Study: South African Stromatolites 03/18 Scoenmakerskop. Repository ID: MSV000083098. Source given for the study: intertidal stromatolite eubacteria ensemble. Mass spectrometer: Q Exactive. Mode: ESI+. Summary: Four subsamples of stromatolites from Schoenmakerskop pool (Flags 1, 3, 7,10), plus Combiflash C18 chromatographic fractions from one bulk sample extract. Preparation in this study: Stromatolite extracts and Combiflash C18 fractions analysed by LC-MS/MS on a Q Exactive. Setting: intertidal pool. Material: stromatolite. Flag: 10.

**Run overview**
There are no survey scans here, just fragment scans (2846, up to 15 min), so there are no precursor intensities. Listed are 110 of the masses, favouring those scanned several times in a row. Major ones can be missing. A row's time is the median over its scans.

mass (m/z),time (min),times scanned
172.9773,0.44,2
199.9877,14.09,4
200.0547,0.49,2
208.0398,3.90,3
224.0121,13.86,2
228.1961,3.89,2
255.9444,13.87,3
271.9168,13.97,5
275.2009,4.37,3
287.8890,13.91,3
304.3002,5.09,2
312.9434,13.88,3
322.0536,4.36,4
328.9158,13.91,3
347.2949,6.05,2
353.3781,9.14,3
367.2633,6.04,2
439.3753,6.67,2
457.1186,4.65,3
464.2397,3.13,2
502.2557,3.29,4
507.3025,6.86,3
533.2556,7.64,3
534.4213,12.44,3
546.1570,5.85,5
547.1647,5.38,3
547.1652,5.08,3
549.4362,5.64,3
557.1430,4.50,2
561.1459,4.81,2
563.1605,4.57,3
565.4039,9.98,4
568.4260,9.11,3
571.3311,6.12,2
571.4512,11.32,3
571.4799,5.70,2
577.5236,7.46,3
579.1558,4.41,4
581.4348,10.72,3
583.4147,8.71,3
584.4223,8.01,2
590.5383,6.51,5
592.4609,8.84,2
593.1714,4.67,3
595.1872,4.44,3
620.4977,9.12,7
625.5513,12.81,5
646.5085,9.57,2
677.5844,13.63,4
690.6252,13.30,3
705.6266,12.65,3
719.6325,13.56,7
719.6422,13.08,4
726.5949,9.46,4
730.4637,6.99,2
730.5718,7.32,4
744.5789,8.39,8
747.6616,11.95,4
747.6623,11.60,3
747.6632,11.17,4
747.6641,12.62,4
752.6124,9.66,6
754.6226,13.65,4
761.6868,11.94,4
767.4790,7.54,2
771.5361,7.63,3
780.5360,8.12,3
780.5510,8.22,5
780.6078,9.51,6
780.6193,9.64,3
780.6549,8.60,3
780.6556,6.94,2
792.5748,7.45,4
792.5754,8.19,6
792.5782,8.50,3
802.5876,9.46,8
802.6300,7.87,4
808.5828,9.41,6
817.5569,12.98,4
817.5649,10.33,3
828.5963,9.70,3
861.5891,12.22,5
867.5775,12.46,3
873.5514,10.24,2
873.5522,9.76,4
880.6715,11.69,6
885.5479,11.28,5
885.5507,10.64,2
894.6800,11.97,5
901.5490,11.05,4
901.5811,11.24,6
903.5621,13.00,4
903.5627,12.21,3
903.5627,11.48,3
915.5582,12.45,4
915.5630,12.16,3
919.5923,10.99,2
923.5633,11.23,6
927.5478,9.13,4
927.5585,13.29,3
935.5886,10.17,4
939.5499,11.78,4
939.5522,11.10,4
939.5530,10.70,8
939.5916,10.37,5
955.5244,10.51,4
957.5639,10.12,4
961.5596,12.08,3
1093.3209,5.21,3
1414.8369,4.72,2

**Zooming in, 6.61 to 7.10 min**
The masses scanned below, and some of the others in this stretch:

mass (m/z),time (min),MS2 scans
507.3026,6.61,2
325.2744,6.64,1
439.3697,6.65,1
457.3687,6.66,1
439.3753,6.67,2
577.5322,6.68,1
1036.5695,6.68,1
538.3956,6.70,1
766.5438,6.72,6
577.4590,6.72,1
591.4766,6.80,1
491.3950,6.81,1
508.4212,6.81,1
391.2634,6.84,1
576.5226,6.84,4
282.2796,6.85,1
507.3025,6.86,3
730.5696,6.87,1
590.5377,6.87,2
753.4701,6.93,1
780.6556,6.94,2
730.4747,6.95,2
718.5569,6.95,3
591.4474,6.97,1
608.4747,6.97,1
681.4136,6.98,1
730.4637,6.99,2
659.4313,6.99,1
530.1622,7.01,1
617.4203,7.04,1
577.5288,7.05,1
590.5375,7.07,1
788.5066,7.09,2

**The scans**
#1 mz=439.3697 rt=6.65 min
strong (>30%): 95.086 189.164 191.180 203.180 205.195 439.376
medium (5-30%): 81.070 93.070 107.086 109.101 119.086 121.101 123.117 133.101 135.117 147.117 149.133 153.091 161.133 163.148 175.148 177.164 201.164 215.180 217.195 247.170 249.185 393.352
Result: Candidate ion formulas, none certain: C29H47N2O+, score 0.30. Low-mass fragments fit 163.148 C12H19+, 161.133 C12H17+, 149.133 C11H17+, 147.117 C11H15+, 135.117 C10H15+, 133.101 C10H13+, 123.117 C9H15+, 121.101 C9H13+, 119.086 C9H11+, 109.101 C8H13+, 107.086 C8H11+, 95.086 C7H11+, 93.070 C7H9+, 81.070 C6H9+.

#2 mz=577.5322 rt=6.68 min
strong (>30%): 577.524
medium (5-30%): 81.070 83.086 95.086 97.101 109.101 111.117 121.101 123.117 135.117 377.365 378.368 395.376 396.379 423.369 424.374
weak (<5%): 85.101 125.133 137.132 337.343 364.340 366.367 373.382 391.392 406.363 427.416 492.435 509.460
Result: Low-mass fragments fit 137.132 C10H17+, 135.117 C10H15+, 125.133 C9H17+, 123.117 C9H15+, 121.101 C9H13+, 111.117 C8H15+, 109.101 C8H13+, 97.101 C7H13+, 95.086 C7H11+, 85.101 C6H13+, 83.086 C6H11+, 81.070 C6H9+.

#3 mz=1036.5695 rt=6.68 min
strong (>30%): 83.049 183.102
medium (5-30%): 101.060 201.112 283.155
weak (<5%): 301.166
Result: Best ion formula, uncertain: C50H86NO21+.
Assigned peaks: 301.166 C15H25O6+; 283.155 C15H23O5+; 201.112 C10H17O4+; 183.102 C10H15O3+; 101.060 C5H9O2+; 83.049 C5H7O+

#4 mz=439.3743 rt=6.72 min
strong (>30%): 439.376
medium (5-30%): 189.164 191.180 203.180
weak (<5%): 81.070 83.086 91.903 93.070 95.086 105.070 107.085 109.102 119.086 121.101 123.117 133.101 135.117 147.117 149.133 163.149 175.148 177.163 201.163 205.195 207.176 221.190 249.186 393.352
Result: Low-mass fragments fit 149.133 C11H17+, 147.117 C11H15+, 135.117 C10H15+, 133.101 C10H13+, 123.117 C9H15+, 121.101 C9H13+, 119.086 C9H11+, 109.102 C8H13+, 107.085 C8H11+, 105.070 C8H9+, 95.086 C7H11+, 93.070 C7H9+, 83.086 C6H11+, 81.070 C6H9+.

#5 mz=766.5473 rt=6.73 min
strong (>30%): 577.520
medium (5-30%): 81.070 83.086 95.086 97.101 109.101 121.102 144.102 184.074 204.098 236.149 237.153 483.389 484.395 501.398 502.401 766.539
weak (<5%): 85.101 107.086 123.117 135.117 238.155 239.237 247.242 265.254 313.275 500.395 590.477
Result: Low-mass fragments fit 144.102 C7H14NO2+, 121.102 C9H13+, 109.101 C8H13+, 97.101 C7H13+, 95.086 C7H11+, 83.086 C6H11+, 81.070 C6H9+.

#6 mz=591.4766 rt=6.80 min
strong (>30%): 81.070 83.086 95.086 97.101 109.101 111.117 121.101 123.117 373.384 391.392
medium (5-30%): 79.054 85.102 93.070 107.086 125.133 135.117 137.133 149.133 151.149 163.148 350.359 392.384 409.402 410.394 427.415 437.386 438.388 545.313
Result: Candidate ion formulas, none certain: C40H63O3+, score 0.42. Low-mass fragments fit 163.148 C12H19+, 151.149 C11H19+, 149.133 C11H17+, 137.133 C10H17+, 135.117 C10H15+, 125.133 C9H17+, 123.117 C9H15+, 121.101 C9H13+, 111.117 C8H15+, 109.101 C8H13+, 107.086 C8H11+, 97.101 C7H13+, 95.086 C7H11+, 93.070 C7H9+, 85.102 C6H13+, 83.086 C6H11+, 81.070 C6H9+, 79.054 C6H7+.

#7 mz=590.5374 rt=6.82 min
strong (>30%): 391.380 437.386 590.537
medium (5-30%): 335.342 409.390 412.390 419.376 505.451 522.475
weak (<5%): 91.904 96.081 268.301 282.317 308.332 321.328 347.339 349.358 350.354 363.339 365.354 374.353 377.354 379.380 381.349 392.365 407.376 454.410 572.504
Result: Neutral losses: C5H8 to 522.475. Low-mass fragments fit 96.081 C6H10N+.

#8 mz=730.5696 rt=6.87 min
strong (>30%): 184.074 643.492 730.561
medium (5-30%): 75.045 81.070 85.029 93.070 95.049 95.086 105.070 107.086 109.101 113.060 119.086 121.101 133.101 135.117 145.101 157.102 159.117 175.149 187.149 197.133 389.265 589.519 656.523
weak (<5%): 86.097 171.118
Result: Low-mass fragments fit 159.117 C12H15+, 157.102 C12H13+, 145.101 C11H13+, 135.117 C10H15+, 133.101 C10H13+, 121.101 C9H13+, 119.086 C9H11+, 113.060 C6H9O2+, 109.101 C8H13+, 107.086 C8H11+, 105.070 C8H9+, 95.086 C7H11+, 95.049 C6H7O+, 93.070 C7H9+, 85.029 C4H5O2+, 81.070 C6H9+, 75.045 C3H7O2+.

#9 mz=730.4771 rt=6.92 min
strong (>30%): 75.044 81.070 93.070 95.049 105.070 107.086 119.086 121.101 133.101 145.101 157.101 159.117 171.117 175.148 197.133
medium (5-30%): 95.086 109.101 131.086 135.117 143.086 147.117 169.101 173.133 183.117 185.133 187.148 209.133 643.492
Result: Candidate ion formulas, none certain: C38H68NO12+, score 0.13. Low-mass fragments fit 173.133 C13H17+, 171.117 C13H15+, 169.101 C13H13+, 159.117 C12H15+, 157.101 C12H13+, 147.117 C11H15+, 145.101 C11H13+, 143.086 C11H11+, 135.117 C10H15+, 133.101 C10H13+, 131.086 C10H11+, 121.101 C9H13+, 119.086 C9H11+, 109.101 C8H13+, 107.086 C8H11+, 105.070 C8H9+, 95.086 C7H11+, 95.049 C6H7O+, 93.070 C7H9+, 81.070 C6H9+, 75.044 C3H7O2+.

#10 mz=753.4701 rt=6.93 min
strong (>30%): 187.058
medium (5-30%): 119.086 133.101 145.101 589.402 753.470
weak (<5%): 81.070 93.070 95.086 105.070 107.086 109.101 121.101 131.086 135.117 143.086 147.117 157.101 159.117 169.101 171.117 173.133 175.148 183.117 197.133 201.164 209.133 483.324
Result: Likely formula C46H66O7 ([M+Na]+, ion C46H66NaO7+).
Candidates for C46H66O7 [M+Na]+, with the chance of each: Myxoxanthophyll, CC(C=CC=C(C)C=CC=C(C)C=CC(OC1OC(C)C(O)C(O)C1O)C(C)(C)O)=CC=CC=C(C)C=CC=C(C)C=CC1=C(C)CC(O)CC1(C)C: 0.14; not listed: 0.86
Assigned peaks: 753.470 C46H66NaO7+ (precursor); 589.402 C40H54NaO2+; 187.058 C6H12NaO5+; 171.117 C13H15+; 159.117 C12H15+; 157.101 C12H13+; 145.101 C11H13+; 133.101 C10H13+; 119.086 C9H11+; 107.086 C8H11+; 105.070 C8H9+; 93.070 C7H9+

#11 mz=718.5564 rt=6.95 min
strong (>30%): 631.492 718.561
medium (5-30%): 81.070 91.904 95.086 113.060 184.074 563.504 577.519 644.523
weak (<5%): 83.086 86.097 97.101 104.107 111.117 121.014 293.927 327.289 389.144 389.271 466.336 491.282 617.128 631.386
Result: Low-mass fragments fit 113.060 C6H9O2+, 95.086 C7H11+, 81.070 C6H9+.

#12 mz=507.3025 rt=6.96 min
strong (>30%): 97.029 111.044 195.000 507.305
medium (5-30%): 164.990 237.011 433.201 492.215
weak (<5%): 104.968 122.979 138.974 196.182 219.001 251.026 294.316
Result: Low-mass fragments fit 111.044 C6H7O2+, 97.029 C5H5O2+.

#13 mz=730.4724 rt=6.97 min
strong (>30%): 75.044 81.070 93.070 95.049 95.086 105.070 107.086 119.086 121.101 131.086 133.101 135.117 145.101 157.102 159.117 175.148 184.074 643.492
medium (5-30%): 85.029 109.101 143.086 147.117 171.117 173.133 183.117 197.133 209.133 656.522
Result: Low-mass fragments fit 173.133 C13H17+, 171.117 C13H15+, 159.117 C12H15+, 157.102 C12H13+, 147.117 C11H15+, 145.101 C11H13+, 143.086 C11H11+, 135.117 C10H15+, 133.101 C10H13+, 131.086 C10H11+, 121.101 C9H13+, 119.086 C9H11+, 109.101 C8H13+, 107.086 C8H11+, 105.070 C8H9+, 95.086 C7H11+, 95.049 C6H7O+, 93.070 C7H9+, 85.029 C4H5O2+, 81.070 C6H9+, 75.044 C3H7O2+.

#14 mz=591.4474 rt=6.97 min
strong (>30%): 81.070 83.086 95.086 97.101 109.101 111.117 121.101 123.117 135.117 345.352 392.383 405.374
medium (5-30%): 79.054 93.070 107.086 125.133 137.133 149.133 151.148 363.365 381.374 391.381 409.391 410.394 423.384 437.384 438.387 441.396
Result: Low-mass fragments fit 151.148 C11H19+, 149.133 C11H17+, 137.133 C10H17+, 135.117 C10H15+, 125.133 C9H17+, 123.117 C9H15+, 121.101 C9H13+, 111.117 C8H15+, 109.101 C8H13+, 107.086 C8H11+, 97.101 C7H13+, 95.086 C7H11+, 93.070 C7H9+, 83.086 C6H11+, 81.070 C6H9+, 79.054 C6H7+.

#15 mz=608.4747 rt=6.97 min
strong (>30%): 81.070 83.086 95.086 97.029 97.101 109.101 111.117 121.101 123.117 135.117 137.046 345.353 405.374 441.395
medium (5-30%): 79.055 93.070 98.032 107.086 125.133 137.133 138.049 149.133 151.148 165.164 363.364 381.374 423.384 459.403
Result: Candidate ion formulas, none certain: C33H62N5O5+, score 0.15. Low-mass fragments fit 165.164 C12H21+, 151.148 C11H19+, 149.133 C11H17+, 137.133 C10H17+, 137.046 C5H5N4O+, 135.117 C10H15+, 125.133 C9H17+, 123.117 C9H15+, 121.101 C9H13+, 111.117 C8H15+, 109.101 C8H13+, 107.086 C8H11+, 97.101 C7H13+, 97.029 C5H5O2+, 95.086 C7H11+, 93.070 C7H9+, 83.086 C6H11+, 81.070 C6H9+, 79.055 C6H7+.

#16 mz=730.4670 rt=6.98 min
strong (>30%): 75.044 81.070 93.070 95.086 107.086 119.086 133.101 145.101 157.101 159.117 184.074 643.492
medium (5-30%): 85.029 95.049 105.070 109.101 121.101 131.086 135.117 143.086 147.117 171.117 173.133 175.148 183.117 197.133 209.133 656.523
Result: Low-mass fragments fit 173.133 C13H17+, 171.117 C13H15+, 159.117 C12H15+, 157.101 C12H13+, 147.117 C11H15+, 145.101 C11H13+, 143.086 C11H11+, 135.117 C10H15+, 133.101 C10H13+, 131.086 C10H11+, 121.101 C9H13+, 119.086 C9H11+, 109.101 C8H13+, 107.086 C8H11+, 105.070 C8H9+, 95.086 C7H11+, 95.049 C6H7O+, 93.070 C7H9+, 85.029 C4H5O2+, 81.070 C6H9+, 75.044 C3H7O2+.

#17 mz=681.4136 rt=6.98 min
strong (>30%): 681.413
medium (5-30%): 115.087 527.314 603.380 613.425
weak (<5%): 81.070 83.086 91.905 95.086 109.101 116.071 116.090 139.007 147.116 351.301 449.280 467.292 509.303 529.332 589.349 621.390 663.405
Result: Best ion formula, uncertain: C42H58NaO6+. A better scan would help confirm this.
Assigned peaks: 681.413 C42H58NaO6+ (precursor); 663.405 C42H56NaO5+ (loss of H2O); 621.390 C40H54NaO4+ (loss of C2H4O2); 603.380 C40H52NaO3+ (loss of C2H6O3); 589.349 C35H50NaO6+ (loss of C7H8); 529.332 C35H45O4+; 509.303 C33H42NaO3+; 467.292 C31H40NaO2+; 449.280 C31H38NaO+; 147.116 C11H15+; 109.101 C8H13+; 95.086 C7H11+; 83.086 C6H11+; 81.070 C6H9+

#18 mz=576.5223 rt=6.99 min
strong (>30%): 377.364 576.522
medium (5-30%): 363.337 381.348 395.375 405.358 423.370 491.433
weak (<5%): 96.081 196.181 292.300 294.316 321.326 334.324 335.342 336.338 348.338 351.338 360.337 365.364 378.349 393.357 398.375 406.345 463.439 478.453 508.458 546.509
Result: Low-mass fragments fit 96.081 C6H10N+.

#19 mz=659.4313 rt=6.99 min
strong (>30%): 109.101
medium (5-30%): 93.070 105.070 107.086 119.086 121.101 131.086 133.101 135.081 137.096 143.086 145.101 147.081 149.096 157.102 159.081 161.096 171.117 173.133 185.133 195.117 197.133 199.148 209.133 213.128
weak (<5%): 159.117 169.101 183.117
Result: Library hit: Fucoxanthin; C42H58O6; [M+H]+; CC(=O)OC1CC(C)(C)C(=C=CC(C)=CC=CC(C)=CC=CC=C(C)C=CC=C(C)C(=O)CC23OC2(C)CC(O)CC3(C)C)C(C)(O)C1.
Assigned peaks: 213.128 C15H17O+; 209.133 C16H17+; 199.148 C15H19+; 197.133 C15H17+; 195.117 C15H15+; 185.133 C14H17+; 183.117 C14H15+; 173.133 C13H17+; 171.117 C13H15+; 169.101 C13H13+; 161.096 C11H13O+; 159.117 C12H15+; 159.081 C11H11O+; 157.102 C12H13+; 149.096 C10H13O+; 147.081 C10H11O+; 145.101 C11H13+; 143.086 C11H11+; 137.096 C9H13O+; 135.081 C9H11O+; 133.101 C10H13+; 131.086 C10H11+; 121.101 C9H13+; 119.086 C9H11+; 109.101 C8H13+; 107.086 C8H11+; 105.070 C8H9+; 93.070 C7H9+

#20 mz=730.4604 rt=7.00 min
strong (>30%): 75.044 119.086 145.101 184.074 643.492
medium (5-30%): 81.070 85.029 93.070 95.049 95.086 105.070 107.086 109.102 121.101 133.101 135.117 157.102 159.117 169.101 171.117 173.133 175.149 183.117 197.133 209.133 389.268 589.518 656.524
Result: Candidate ion formulas, none certain: C36H70NNaO10P+, score 0.09. Low-mass fragments fit 173.133 C13H17+, 171.117 C13H15+, 169.101 C13H13+, 159.117 C12H15+, 157.102 C12H13+, 145.101 C11H13+, 135.117 C10H15+, 133.101 C10H13+, 121.101 C9H13+, 119.086 C9H11+, 109.102 C8H13+, 107.086 C8H11+, 105.070 C8H9+, 95.086 C7H11+, 95.049 C6H7O+, 93.070 C7H9+, 85.029 C4H5O2+, 81.070 C6H9+, 75.044 C3H7O2+.

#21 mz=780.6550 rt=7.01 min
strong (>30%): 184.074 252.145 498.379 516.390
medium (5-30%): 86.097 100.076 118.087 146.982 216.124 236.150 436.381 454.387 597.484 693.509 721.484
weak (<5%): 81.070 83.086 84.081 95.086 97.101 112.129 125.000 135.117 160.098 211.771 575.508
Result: Low-mass fragments fit 118.087 C5H12NO2+, 100.076 C5H10NO+, 86.097 C5H12N+.

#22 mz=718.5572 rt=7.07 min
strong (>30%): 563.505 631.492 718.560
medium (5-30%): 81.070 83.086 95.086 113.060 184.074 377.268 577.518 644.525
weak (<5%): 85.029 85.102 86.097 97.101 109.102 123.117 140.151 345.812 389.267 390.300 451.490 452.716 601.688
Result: Low-mass fragments fit 113.060 C6H9O2+, 95.086 C7H11+, 83.086 C6H11+, 81.070 C6H9+.

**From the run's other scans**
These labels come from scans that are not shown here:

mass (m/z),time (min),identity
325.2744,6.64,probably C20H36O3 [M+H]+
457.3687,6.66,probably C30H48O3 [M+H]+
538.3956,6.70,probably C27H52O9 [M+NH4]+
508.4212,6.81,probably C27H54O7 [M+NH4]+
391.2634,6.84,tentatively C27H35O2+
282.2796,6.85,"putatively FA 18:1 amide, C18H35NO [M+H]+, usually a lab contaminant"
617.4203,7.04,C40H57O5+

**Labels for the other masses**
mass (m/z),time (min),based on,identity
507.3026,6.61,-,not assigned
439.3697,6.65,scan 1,not assigned
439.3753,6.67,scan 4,not assigned
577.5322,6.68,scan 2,not assigned
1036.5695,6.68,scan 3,tentatively C50H86NO21+
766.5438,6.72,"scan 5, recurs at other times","not assigned (perhaps background, or a peak's tail)"
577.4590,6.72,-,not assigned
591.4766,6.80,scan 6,not assigned
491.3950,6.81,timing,probably [M+H]+ of the molecule that gives 508.4212 (C27H54O7)
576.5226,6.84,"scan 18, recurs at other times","not assigned (perhaps background, or a peak's tail)"
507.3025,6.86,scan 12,not assigned
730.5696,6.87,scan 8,not assigned
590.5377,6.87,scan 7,not assigned
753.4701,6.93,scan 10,probably C46H66O7 [M+Na]+
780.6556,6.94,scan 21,not assigned
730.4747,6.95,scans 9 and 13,not assigned
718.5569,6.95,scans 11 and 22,not assigned
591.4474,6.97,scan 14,not assigned
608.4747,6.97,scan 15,not assigned
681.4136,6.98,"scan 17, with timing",probably [M+Na]+ of the molecule that gives 659.4313 (putatively Fucoxanthin)
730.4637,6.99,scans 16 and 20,not assigned
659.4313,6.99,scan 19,"putatively Fucoxanthin, C42H58O6 [M+H]+"
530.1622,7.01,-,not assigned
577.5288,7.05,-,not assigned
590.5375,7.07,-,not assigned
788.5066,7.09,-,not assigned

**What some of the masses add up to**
- At 6.81 min, 2 masses probably come from one molecule, C27H54O7: 508.4212 [M+NH4]+ and 491.3950 [M+H]+.
- At 6.99 min, 2 masses probably come from one molecule, putatively Fucoxanthin (C42H58O6): 659.4313 [M+H]+ and 681.4136 [M+Na]+.